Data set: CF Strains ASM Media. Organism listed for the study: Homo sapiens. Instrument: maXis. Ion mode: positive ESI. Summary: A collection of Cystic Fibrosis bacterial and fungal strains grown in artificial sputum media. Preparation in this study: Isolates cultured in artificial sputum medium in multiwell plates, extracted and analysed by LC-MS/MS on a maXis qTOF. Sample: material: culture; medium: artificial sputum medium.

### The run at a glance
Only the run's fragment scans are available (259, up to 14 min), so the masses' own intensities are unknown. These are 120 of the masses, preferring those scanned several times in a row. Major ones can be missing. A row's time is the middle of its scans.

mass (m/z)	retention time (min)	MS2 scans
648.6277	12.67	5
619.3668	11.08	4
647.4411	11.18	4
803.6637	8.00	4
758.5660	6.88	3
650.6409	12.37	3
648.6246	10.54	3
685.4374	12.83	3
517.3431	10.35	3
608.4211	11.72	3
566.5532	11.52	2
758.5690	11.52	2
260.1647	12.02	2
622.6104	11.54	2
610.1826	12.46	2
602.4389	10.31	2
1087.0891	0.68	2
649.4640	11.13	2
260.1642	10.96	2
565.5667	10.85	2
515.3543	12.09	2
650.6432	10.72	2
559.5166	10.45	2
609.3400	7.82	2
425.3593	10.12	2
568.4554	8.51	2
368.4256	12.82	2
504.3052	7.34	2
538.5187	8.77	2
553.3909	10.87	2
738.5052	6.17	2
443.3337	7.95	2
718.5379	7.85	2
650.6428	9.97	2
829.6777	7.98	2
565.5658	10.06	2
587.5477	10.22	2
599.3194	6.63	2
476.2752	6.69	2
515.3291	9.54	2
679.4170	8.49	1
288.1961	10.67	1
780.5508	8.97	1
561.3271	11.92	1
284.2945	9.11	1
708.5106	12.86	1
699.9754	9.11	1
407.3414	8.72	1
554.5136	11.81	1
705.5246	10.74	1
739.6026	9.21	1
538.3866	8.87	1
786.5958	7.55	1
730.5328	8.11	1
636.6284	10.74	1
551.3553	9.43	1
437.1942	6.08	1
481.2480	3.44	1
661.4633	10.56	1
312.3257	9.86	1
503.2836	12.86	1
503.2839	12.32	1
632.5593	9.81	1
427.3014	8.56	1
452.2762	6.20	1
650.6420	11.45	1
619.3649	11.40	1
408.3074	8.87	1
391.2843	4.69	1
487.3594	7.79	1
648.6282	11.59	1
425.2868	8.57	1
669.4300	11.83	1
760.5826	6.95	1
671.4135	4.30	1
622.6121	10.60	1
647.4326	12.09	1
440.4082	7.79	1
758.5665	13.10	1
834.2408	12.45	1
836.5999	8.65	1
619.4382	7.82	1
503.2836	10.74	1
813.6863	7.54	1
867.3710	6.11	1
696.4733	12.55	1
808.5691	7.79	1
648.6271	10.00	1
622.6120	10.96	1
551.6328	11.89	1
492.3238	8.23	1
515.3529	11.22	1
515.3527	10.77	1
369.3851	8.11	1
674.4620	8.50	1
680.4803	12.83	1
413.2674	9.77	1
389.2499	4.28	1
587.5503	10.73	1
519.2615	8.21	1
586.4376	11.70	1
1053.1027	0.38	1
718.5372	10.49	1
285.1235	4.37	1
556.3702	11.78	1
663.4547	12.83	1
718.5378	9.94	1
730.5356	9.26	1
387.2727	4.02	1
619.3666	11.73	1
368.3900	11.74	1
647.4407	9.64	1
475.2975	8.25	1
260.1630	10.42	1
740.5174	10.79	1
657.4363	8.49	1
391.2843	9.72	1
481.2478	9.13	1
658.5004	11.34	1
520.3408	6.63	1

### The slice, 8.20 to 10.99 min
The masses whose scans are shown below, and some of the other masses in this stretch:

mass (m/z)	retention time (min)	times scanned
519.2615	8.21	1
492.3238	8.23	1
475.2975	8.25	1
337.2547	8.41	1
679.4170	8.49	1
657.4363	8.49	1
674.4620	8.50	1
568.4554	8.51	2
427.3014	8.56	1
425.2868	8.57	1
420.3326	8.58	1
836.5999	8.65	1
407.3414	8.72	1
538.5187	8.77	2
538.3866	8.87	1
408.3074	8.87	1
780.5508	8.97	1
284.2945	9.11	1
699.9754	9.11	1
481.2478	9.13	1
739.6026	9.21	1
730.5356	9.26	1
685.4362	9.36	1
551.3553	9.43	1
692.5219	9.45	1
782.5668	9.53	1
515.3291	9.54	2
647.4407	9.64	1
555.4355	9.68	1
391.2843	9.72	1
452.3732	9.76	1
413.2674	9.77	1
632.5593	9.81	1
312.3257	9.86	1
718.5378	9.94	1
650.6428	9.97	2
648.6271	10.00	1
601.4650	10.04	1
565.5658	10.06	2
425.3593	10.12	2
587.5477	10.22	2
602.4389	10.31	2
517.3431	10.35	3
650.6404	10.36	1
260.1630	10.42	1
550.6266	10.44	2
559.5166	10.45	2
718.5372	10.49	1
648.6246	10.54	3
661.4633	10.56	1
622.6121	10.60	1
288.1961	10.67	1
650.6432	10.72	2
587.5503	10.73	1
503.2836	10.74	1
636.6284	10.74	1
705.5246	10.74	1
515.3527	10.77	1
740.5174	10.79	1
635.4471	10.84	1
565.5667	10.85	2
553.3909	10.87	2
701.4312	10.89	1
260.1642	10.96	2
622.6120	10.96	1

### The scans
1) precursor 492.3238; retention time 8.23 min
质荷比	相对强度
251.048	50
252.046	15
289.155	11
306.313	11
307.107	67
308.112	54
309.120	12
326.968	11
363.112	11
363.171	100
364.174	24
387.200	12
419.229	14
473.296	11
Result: Ion formula probably C28H47NO4P+.
Assigned peaks:
  363.171 = C20H28O4P+
  307.107 = C16H20O4P+
  306.313 = C21H40N+
  289.155 = C14H26O4P+

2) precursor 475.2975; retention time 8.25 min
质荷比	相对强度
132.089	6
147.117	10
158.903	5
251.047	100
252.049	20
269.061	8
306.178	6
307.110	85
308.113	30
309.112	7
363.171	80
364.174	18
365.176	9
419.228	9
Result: Likely formula C28H43O4P ([M+H]+, ion C28H44O4P+). This scan alone may not settle the call.
Assigned peaks:
  363.171 = C20H28O4P+
  307.110 = C16H20O4P+
  251.047 = C12H12O4P+
  147.117 = C11H15+
Ranked candidates for C28H43O4P [M+H]+:
  0.15 CC(C)(C)CC(C)(C)c1ccc(OP(=O)(O)Oc2ccc(C(C)(C)CC(C)(C)C)cc2)cc1
  0.05 bis(2,4-ditert-butylphenyl) hydrogen phosphate, CC(C)(C)c1ccc(OP(=O)(O)Oc2ccc(C(C)(C)C)cc2C(C)(C)C)c(C(C)(C)C)c1
  0.80 something else

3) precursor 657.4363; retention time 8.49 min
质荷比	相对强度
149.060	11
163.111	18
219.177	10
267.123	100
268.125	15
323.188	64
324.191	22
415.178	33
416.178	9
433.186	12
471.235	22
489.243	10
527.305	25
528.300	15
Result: Tentatively CC(C)(C)c1cc(CCC(=O)OCC(CO)(CO)COC(=O)CCc2cc(C(C)(C)C)c(O)c(C(C)(C)C)c2)cc(C(C)(C)C)c1O (C39H60O8, [M+H]+). Class: Benzene and substituted derivatives.
Assigned peaks:
  527.305 = C31H43O7+
  471.235 = C27H35O7+
  433.186 = C23H29O8+
  415.178 = C23H27O7+
  323.188 = C18H27O5+
  267.123 = C14H19O5+
  163.111 = C11H15O+
  149.060 = C9H9O2+
Ranked candidates for C39H60O8 [M+H]+:
  0.60 CC(C)(C)c1cc(CCC(=O)OCC(CO)(CO)COC(=O)CCc2cc(C(C)(C)C)c(O)c(C(C)(C)C)c2)cc(C(C)(C)C)c1O
  0.07 CC(C)(C)c1cc(CCC(=O)OCC(C)(COC(=O)CCc2cc(C(C)(C)C)c(O)c(C(C)(C)C)c2)C(O)O)cc(C(C)(C)C)c1O
  0.33 something else

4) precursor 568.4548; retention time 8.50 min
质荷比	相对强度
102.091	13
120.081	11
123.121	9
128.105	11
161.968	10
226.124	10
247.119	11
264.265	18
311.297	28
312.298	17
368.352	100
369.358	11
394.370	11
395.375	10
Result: Ion formula probably C33H62NO6+. This scan alone may not settle the call.
Assigned peaks:
  394.370 = C25H48NO2+
  368.352 = C23H46NO2+
  311.297 = C20H39O2+
  247.119 = C11H19O6+
  226.124 = C15H16NO+
  120.081 = C8H10N+
  102.091 = C5H12NO+

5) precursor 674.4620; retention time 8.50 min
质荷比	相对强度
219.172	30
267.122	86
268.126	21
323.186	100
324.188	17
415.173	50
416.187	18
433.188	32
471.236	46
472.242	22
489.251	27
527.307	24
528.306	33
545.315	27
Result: Comes out with scan 3, and the two masses fit one molecule, C39H60O8, as [M+H]+ there and [M+NH4]+ here. Likely CC(C)(C)c1cc(CCC(=O)OCC(CO)(CO)COC(=O)CCc2cc(C(C)(C)C)c(O)c(C(C)(C)C)c2)cc(C(C)(C)C)c1O (C39H60O8, [M+NH4]+).
Assigned peaks:
  545.315 = C31H45O8+
  489.251 = C27H37O8+
  433.188 = C23H29O8+
  323.186 = C18H27O5+
  267.122 = C14H19O5+
Ranked candidates for C39H60O8 [M+NH4]+:
  0.74 CC(C)(C)c1cc(CCC(=O)OCC(CO)(CO)COC(=O)CCc2cc(C(C)(C)C)c(O)c(C(C)(C)C)c2)cc(C(C)(C)C)c1O
  0.26 something else

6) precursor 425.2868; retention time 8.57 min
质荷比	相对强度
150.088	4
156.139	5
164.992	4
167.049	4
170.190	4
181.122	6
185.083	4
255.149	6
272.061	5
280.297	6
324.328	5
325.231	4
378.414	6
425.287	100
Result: Ion formula probably C22H42NaO6+. This scan alone may not settle the call.

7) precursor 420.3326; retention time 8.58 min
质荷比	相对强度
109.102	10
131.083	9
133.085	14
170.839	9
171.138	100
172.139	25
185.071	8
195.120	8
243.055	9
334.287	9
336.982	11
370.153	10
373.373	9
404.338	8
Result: Ion formula probably C22H46NO6+.
Assigned peaks:
  171.138 = C10H19O2+
  109.102 = C8H13+

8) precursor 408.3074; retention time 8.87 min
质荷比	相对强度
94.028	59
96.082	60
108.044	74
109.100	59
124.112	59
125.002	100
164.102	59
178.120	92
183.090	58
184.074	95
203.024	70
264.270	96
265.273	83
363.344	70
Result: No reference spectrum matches. No confident formula. Low-mass fragments fit 124.112 C8H14N+, 96.082 C6H10N+.

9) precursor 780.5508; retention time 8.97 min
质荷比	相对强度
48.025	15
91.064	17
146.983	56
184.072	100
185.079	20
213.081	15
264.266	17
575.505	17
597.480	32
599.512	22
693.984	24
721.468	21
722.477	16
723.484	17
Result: Tentatively the lipid PC 36:5 (C44H78NO8P, [M+H]+).
Assigned peaks:
  722.477 = C40H69NO8P+
  575.505 = C37H67O4+
  184.072 = C5H15NO4P+
  146.983 = C4H4O4P+

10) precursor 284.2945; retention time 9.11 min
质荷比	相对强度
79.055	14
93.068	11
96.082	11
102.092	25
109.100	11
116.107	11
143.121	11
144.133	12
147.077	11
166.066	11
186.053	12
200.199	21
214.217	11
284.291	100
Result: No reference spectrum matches. No confident formula. Low-mass fragments fit 102.092 C5H12NO+, 79.055 C6H7+.

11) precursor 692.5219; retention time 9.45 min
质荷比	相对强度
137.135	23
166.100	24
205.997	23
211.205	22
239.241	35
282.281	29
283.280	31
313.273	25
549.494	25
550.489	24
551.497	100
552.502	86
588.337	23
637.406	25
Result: Ion formula probably C37H75NO8P+.

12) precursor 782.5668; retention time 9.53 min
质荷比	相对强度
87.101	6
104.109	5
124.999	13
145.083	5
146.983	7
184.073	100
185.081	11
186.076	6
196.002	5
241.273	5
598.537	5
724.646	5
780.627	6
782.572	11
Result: Likely the lipid PC 36:4 (C44H80NO8P, [M+H]+).
Assigned peaks:
  782.572 = precursor
  185.081 = C9H13O4+
  184.073 = C5H15NO4P+
  124.999 = C2H6O4P+

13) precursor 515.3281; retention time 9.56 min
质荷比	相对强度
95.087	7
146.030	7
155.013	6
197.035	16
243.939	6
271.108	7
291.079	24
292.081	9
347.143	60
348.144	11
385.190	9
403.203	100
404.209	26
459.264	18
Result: Likely formula C31H47O4P ([M+H]+, ion C31H48O4P+).
Assigned peaks:
  459.264 = C27H40O4P+
  403.203 = C23H32O4P+
  385.190 = C23H30O3P+
  347.143 = C19H24O4P+
  291.079 = C15H16O4P+
  271.108 = C13H20O4P+
  95.087 = C7H11+
Ranked candidates for C31H47O4P [M+H]+:
  0.06 CC(=O)CP(=O)(Oc1ccc(C(C)(C)C)cc1C(C)(C)C)Oc1ccc(C(C)(C)C)cc1C(C)(C)C (in silico)
  0.06 CC(C)(C)c1cc2c(c(C(C)(C)C)c1)OP(=O)(O)Oc1c(cc(C(C)(C)C)cc1C(C)(C)C)CCC2
  0.88 something else

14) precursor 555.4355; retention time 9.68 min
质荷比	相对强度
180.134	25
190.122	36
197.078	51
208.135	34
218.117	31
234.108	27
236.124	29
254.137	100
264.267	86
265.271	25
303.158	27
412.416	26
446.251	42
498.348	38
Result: Ion formula probably C31H59N2O6+. Another ion of the same compound would help confirm this.
Assigned peaks:
  412.416 = C26H54NO2+
  264.267 = C18H34N+
  254.137 = C13H20NO4+
  218.117 = C13H16NO2+
  208.135 = C12H18NO2+
  197.078 = C5H13N2O6+
  190.122 = C12H16NO+

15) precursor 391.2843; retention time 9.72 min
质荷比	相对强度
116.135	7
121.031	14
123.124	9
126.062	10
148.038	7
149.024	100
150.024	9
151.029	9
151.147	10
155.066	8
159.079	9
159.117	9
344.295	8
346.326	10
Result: Likely formula C24H38O4 ([M+H]+, ion C24H39O4+). Class: Benzene and substituted derivatives.
Assigned peaks:
  159.117 = C12H15+
  151.147 = C11H19+
  149.024 = C8H5O3+
Ranked candidates for C24H38O4 [M+H]+:
  0.06 2-O-octan-3-yl 1-O-octyl benzene-1,2-dicarboxylate, CCCCCCCCOC(=O)c1ccccc1C(=O)OC(CC)CCCCC
  0.05 1-O-heptyl 2-O-nonyl benzene-1,2-dicarboxylate, CCCCCCCCCOC(=O)c1ccccc1C(=O)OCCCCCCC
  0.05 2-hexadecoxycarbonylbenzoic acid, CCCCCCCCCCCCCCCCOC(=O)c1ccccc1C(=O)O
  0.84 something else

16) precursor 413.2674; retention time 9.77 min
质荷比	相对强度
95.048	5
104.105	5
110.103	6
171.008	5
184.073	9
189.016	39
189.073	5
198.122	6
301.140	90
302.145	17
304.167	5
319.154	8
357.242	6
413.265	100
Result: Appears at about the same time as scan 15, and the two masses fit one molecule, C24H38O4, as [M+H]+ there and [M+Na]+ here. [M+Na]+ of C24H38O4; a weak lead is Dioctyl Phthalate, CCCCCCCCOC(=O)c1ccccc1C(=O)OCCCCCCCC or something close to it. Class: Benzene and substituted derivatives.
Assigned peaks:
  413.265 = precursor
  301.140 = C16H22NaO4+
  189.016 = C8H6NaO4+
Ranked candidates for C24H38O4 [M+Na]+:
  0.34 Dioctyl Phthalate, CCCCCCCCOC(=O)c1ccccc1C(=O)OCCCCCCCC
  0.12 Diisooctyl phthalate, CC(C)CCCCCOC(=O)c1ccccc1C(=O)OCCCCCC(C)C
  0.05 2-O-(2-ethylhexyl) 1-O-octyl benzene-1,2-dicarboxylate, CCCCCCCCOC(=O)c1ccccc1C(=O)OCC(CC)CCCC
  0.03 CCCCCCC(C)OC(=O)c1ccccc1C(=O)OC(C)CCCCCC
  0.46 something else

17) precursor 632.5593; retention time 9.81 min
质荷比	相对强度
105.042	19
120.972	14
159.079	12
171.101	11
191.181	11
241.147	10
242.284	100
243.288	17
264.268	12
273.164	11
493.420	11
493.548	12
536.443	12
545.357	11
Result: Ion formula probably C40H74NO4+. This scan alone may not settle the call.
Assigned peaks:
  264.268 = C18H34N+
  242.284 = C16H36N+
  191.181 = C14H23+
  171.101 = C9H15O3+

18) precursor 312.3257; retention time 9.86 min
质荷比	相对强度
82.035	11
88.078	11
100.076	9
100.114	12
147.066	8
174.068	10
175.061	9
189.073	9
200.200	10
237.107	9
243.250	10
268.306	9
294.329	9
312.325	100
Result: Ion formula probably C20H42NO+. This scan alone may not settle the call.

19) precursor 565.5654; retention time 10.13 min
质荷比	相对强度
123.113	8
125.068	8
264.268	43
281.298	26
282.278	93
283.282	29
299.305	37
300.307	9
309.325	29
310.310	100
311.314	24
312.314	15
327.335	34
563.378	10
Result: [M+H]+ of C36H72N2O2; probably N-[2-(hexadecanoylamino)ethyl]octadecanamide, CCCCCCCCCCCCCCCCCC(=O)NCCNC(=O)CCCCCCCCCCCCCCC or a near isomer. Class: Fatty Acyls.
Assigned peaks:
  327.335 = C20H43N2O+
  310.310 = C20H40NO+
  309.325 = C20H41N2+
  299.305 = C18H39N2O+
  282.278 = C18H36NO+
  264.268 = C18H34N+

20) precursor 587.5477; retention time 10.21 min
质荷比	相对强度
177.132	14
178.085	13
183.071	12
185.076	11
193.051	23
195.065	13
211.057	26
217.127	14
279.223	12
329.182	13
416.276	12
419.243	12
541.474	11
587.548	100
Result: The ion is C36H72N2NaO2+. Another ion of the same compound would help confirm this. Some main peaks are unassigned, so the spectrum may be mixed.

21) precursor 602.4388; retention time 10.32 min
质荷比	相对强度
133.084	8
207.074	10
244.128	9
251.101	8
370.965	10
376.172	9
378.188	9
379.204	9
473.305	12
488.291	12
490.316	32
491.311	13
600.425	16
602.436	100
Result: Ion formula probably C34H61NNaO6+. This scan alone may not settle the call.

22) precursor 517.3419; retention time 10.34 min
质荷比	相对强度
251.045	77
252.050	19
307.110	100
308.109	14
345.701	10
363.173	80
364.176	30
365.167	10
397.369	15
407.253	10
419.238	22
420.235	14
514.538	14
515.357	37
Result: Likely formula C31H49O4P ([M+H]+, ion C31H50O4P+). Class: Organic phosphoric acids and derivatives. This scan alone may not settle the call.
Assigned peaks:
  419.238 = C24H36O4P+
  363.173 = C20H28O4P+
  307.110 = C16H20O4P+
  251.045 = C12H12O4P+
Ranked candidates for C31H49O4P [M+H]+:
  0.11 CC(C)OP(=O)(Oc1ccc(C(C)(C)C)cc1C(C)(C)C)Oc1ccc(C(C)(C)C)cc1C(C)(C)C (in silico)
  0.05 CCCOP(=O)(Oc1ccc(C(C)(C)C)cc1C(C)(C)C)Oc1ccc(C(C)(C)C)cc1C(C)(C)C (in silico)
  0.84 something else

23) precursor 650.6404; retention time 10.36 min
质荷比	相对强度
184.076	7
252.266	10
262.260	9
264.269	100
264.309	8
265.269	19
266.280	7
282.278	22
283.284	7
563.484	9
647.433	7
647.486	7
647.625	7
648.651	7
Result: Tentatively the lipid Cer 42:1;O2 (C42H83NO3, [M+H]+).
Assigned peaks:
  282.278 = C18H36NO+
  264.269 = C18H34N+

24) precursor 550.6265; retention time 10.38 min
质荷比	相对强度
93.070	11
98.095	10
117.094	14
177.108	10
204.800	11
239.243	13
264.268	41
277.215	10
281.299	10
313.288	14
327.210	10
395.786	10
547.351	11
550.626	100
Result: Ion formula probably C38H80N+. This scan alone may not settle the call.

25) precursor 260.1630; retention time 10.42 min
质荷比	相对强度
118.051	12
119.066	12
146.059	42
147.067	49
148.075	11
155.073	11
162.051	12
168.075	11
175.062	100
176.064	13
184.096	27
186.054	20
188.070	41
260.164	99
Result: [M+H]+ of C16H21NO2; probably 2-heptyl-3-hydroxy-4(1H)-Quinolone, CCCCCCCc1nc2ccccc2c(O)c1O or a near isomer. Class: Quinolines and derivatives.
Assigned peaks:
  260.164 = precursor
  188.070 = C11H10NO2+
  148.075 = C9H10NO+
  146.059 = C9H8NO+
Ranked candidates for C16H21NO2 [M+H]+:
  0.43 2-heptyl-3-hydroxy-4(1H)-Quinolone, CCCCCCCc1nc2ccccc2c(O)c1O
  0.57 something else

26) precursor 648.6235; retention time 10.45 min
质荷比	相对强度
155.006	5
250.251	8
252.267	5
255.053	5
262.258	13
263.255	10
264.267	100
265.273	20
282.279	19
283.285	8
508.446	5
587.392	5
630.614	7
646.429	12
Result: Likely formula C42H81NO3 ([M+H]+, ion C42H82NO3+). Class: Sphingolipids. This scan alone may not settle the call.
Assigned peaks:
  630.614 = C42H80NO2+
  282.279 = C18H36NO+
  264.267 = C18H34N+
  252.267 = C17H34N+

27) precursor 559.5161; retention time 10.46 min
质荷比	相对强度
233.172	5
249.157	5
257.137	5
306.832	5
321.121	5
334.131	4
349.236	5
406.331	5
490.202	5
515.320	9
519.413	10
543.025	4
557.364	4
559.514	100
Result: Ion formula probably C34H68N2NaO2+. Another ion of the same compound would help confirm this.

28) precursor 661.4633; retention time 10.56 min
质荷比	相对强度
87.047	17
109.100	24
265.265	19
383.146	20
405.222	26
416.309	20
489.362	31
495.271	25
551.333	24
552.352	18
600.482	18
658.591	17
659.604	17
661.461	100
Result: Ion formula probably C37H66NaO8+. The call may need more than this one scan. Some main peaks are unassigned, so the spectrum may be mixed.

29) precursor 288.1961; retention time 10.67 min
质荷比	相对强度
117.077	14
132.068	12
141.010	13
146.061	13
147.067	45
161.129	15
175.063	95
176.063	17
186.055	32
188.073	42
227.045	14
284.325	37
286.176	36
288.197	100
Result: The ion is C18H26NO2+. Some main peaks are unassigned, so the spectrum may be mixed.

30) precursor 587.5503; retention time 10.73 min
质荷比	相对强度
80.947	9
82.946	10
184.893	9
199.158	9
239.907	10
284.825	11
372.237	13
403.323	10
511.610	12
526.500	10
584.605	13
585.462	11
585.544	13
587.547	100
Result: Ion formula probably C36H72N2NaO2+. Another ion of the same compound would help confirm this.

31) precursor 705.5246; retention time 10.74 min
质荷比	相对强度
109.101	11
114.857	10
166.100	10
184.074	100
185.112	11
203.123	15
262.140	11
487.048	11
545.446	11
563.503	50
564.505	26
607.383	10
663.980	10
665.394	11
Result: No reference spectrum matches. No confident formula. Losses from the precursor: C2H8NO4P to 564.505. Low-mass fragments fit 109.101 C8H13+.

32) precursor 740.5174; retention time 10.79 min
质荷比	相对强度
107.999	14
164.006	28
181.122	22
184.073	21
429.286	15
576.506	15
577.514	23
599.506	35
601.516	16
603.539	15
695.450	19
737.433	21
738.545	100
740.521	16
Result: Ion formula probably C39H76NNaO8P+. This scan alone may not settle the call.

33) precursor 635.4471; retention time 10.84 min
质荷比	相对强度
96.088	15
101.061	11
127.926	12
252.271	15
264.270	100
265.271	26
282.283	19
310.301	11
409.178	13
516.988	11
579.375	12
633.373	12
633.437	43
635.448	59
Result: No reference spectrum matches. No confident formula. Low-mass fragments fit 101.061 C5H9O2+.

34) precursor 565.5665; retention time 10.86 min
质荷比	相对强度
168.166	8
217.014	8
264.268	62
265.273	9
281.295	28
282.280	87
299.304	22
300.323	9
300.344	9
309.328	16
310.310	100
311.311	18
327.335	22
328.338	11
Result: [M+H]+ of C36H72N2O2; a weak lead is N-[2-(hexadecanoylamino)ethyl]octadecanamide, CCCCCCCCCCCCCCCCCC(=O)NCCNC(=O)CCCCCCCCCCCCCCC or something close to it.
Assigned peaks:
  327.335 = C20H43N2O+
  310.310 = C20H40NO+
  309.328 = C20H41N2+
  299.304 = C18H39N2O+
  282.280 = C18H36NO+
  281.295 = C18H37N2+
  264.268 = C18H34N+

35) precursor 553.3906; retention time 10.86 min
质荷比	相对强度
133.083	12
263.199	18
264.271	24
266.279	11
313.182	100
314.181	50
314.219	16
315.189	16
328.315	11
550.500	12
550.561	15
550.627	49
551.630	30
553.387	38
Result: Ion formula probably C30H58NaO5S+. This scan alone may not settle the call. Some main peaks are unassigned, so the spectrum may be mixed.

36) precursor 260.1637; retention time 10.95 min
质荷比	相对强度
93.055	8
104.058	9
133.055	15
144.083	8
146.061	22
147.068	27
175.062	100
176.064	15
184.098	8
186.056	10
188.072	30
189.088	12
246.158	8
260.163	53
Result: [M+H]+ of C16H21NO2; a weak lead is 2-heptyl-3-hydroxy-4(1H)-Quinolone, CCCCCCCc1nc2ccccc2c(O)c1O or something close to it. Class: Quinolines and derivatives.
Assigned peaks:
  260.163 = precursor
  188.072 = C11H10NO2+
  146.061 = C9H8NO+
Ranked candidates for C16H21NO2 [M+H]+:
  0.43 2-heptyl-3-hydroxy-4(1H)-Quinolone, CCCCCCCc1nc2ccccc2c(O)c1O
  0.57 something else

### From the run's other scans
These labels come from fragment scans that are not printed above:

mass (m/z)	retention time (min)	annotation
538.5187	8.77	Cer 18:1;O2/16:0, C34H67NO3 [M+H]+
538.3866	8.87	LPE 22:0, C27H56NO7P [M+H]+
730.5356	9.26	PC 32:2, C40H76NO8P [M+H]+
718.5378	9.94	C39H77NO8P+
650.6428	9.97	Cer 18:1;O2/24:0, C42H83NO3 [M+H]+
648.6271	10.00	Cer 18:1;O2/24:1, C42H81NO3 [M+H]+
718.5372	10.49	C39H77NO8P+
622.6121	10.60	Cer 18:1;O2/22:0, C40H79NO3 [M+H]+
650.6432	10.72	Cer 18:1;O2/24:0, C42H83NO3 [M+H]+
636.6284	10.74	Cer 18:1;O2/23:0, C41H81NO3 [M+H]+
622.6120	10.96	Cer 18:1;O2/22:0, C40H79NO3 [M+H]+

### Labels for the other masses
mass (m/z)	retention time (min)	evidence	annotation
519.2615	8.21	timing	probably [M+2Na-H]+ of the molecule that gives 475.2975 (C28H43O4P)
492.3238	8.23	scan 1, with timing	probably [M+NH4]+ of the molecule that gives 475.2975 (C28H43O4P)
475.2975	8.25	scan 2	probably C28H43O4P [M+H]+
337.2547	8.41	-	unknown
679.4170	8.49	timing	probably [M+Na]+ of the molecule that gives 674.4620 (C39H60O8), usually a lab contaminant
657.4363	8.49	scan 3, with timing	probably [M+H]+ of the molecule that gives 674.4620 (C39H60O8), usually a lab contaminant
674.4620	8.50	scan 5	likely CC(C)(C)c1cc(CCC(=O)OCC(CO)(CO)COC(=O)CCc2cc(C(C)(C)C)c(O)c(C(C)(C)C)c2)cc(C(C)(C)C)c1O, C39H60O8 [M+NH4]+, usually a lab contaminant
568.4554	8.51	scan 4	tentatively C33H62NO6+
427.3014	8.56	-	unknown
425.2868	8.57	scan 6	tentatively C22H42NaO6+
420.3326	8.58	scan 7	tentatively C22H46NO6+
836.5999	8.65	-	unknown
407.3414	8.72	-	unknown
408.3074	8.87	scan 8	unknown
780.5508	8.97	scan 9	tentatively PC 36:5, C44H78NO8P [M+H]+
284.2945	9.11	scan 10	unknown
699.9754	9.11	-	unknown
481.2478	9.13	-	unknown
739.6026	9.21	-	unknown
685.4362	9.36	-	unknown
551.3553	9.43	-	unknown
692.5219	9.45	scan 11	tentatively C37H75NO8P+
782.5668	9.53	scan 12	likely PC 36:4, C44H80NO8P [M+H]+
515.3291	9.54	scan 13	probably C31H47O4P [M+H]+
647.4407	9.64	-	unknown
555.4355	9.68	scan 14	tentatively C31H59N2O6+
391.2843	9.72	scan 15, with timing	probably [M+H]+ of the molecule that gives 413.2674 (tentatively Dioctyl Phthalate or an isomer), usually a lab contaminant
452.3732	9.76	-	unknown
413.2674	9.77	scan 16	tentatively Dioctyl Phthalate or an isomer, C24H38O4 [M+Na]+, usually a lab contaminant
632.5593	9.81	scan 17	tentatively C40H74NO4+
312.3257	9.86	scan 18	tentatively C20H42NO+
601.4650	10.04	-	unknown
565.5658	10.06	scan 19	likely N-[2-(hexadecanoylamino)ethyl]octadecanamide or an isomer, C36H72N2O2 [M+H]+, usually a lab contaminant
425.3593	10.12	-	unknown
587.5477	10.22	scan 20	probably C36H72N2NaO2+ (the spectrum may be mixed)
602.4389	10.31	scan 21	tentatively C34H61NNaO6+
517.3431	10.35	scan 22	probably C31H49O4P [M+H]+
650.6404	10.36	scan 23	tentatively Cer 42:1;O2, C42H83NO3 [M+H]+
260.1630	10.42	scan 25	likely 2-heptyl-3-hydroxy-4(1H)-Quinolone or an isomer, C16H21NO2 [M+H]+
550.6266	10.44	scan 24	tentatively C38H80N+
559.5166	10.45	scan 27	tentatively C34H68N2NaO2+
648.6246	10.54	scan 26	probably C42H81NO3 [M+H]+
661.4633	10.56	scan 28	tentatively C37H66NaO8+ (the spectrum may be mixed)
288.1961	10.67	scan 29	probably C18H26NO2+ (the spectrum may be mixed)
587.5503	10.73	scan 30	tentatively C36H72N2NaO2+
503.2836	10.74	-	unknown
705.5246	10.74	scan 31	unknown
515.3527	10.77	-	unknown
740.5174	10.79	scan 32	tentatively C39H76NNaO8P+
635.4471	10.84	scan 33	unknown
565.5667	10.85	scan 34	tentatively N-[2-(hexadecanoylamino)ethyl]octadecanamide or an isomer, C36H72N2O2 [M+H]+, usually a lab contaminant
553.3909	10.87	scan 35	tentatively C30H58NaO5S+ (the spectrum may be mixed)
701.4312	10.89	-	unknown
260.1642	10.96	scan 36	tentatively 2-heptyl-3-hydroxy-4(1H)-Quinolone or an isomer, C16H21NO2 [M+H]+

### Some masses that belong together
- At 8.25 min, 3 masses probably come from one molecule, C28H43O4P: 475.2975 [M+H]+, 492.3238 [M+NH4]+ and 519.2615 [M+2Na-H]+.
- At 8.50 min, 3 masses probably come from one molecule, likely CC(C)(C)c1cc(CCC(=O)OCC(CO)(CO)COC(=O)CCc2cc(C(C)(C)C)c(O)c(C(C)(C)C)c2)cc(C(C)(C)C)c1O (C39H60O8), usually a lab contaminant: 674.4620 [M+NH4]+, 657.4363 [M+H]+ and 679.4170 [M+Na]+.
- At 9.77 min, 2 masses probably come from one molecule, tentatively Dioctyl Phthalate or an isomer (C24H38O4), usually a lab contaminant: 413.2674 [M+Na]+ and 391.2843 [M+H]+.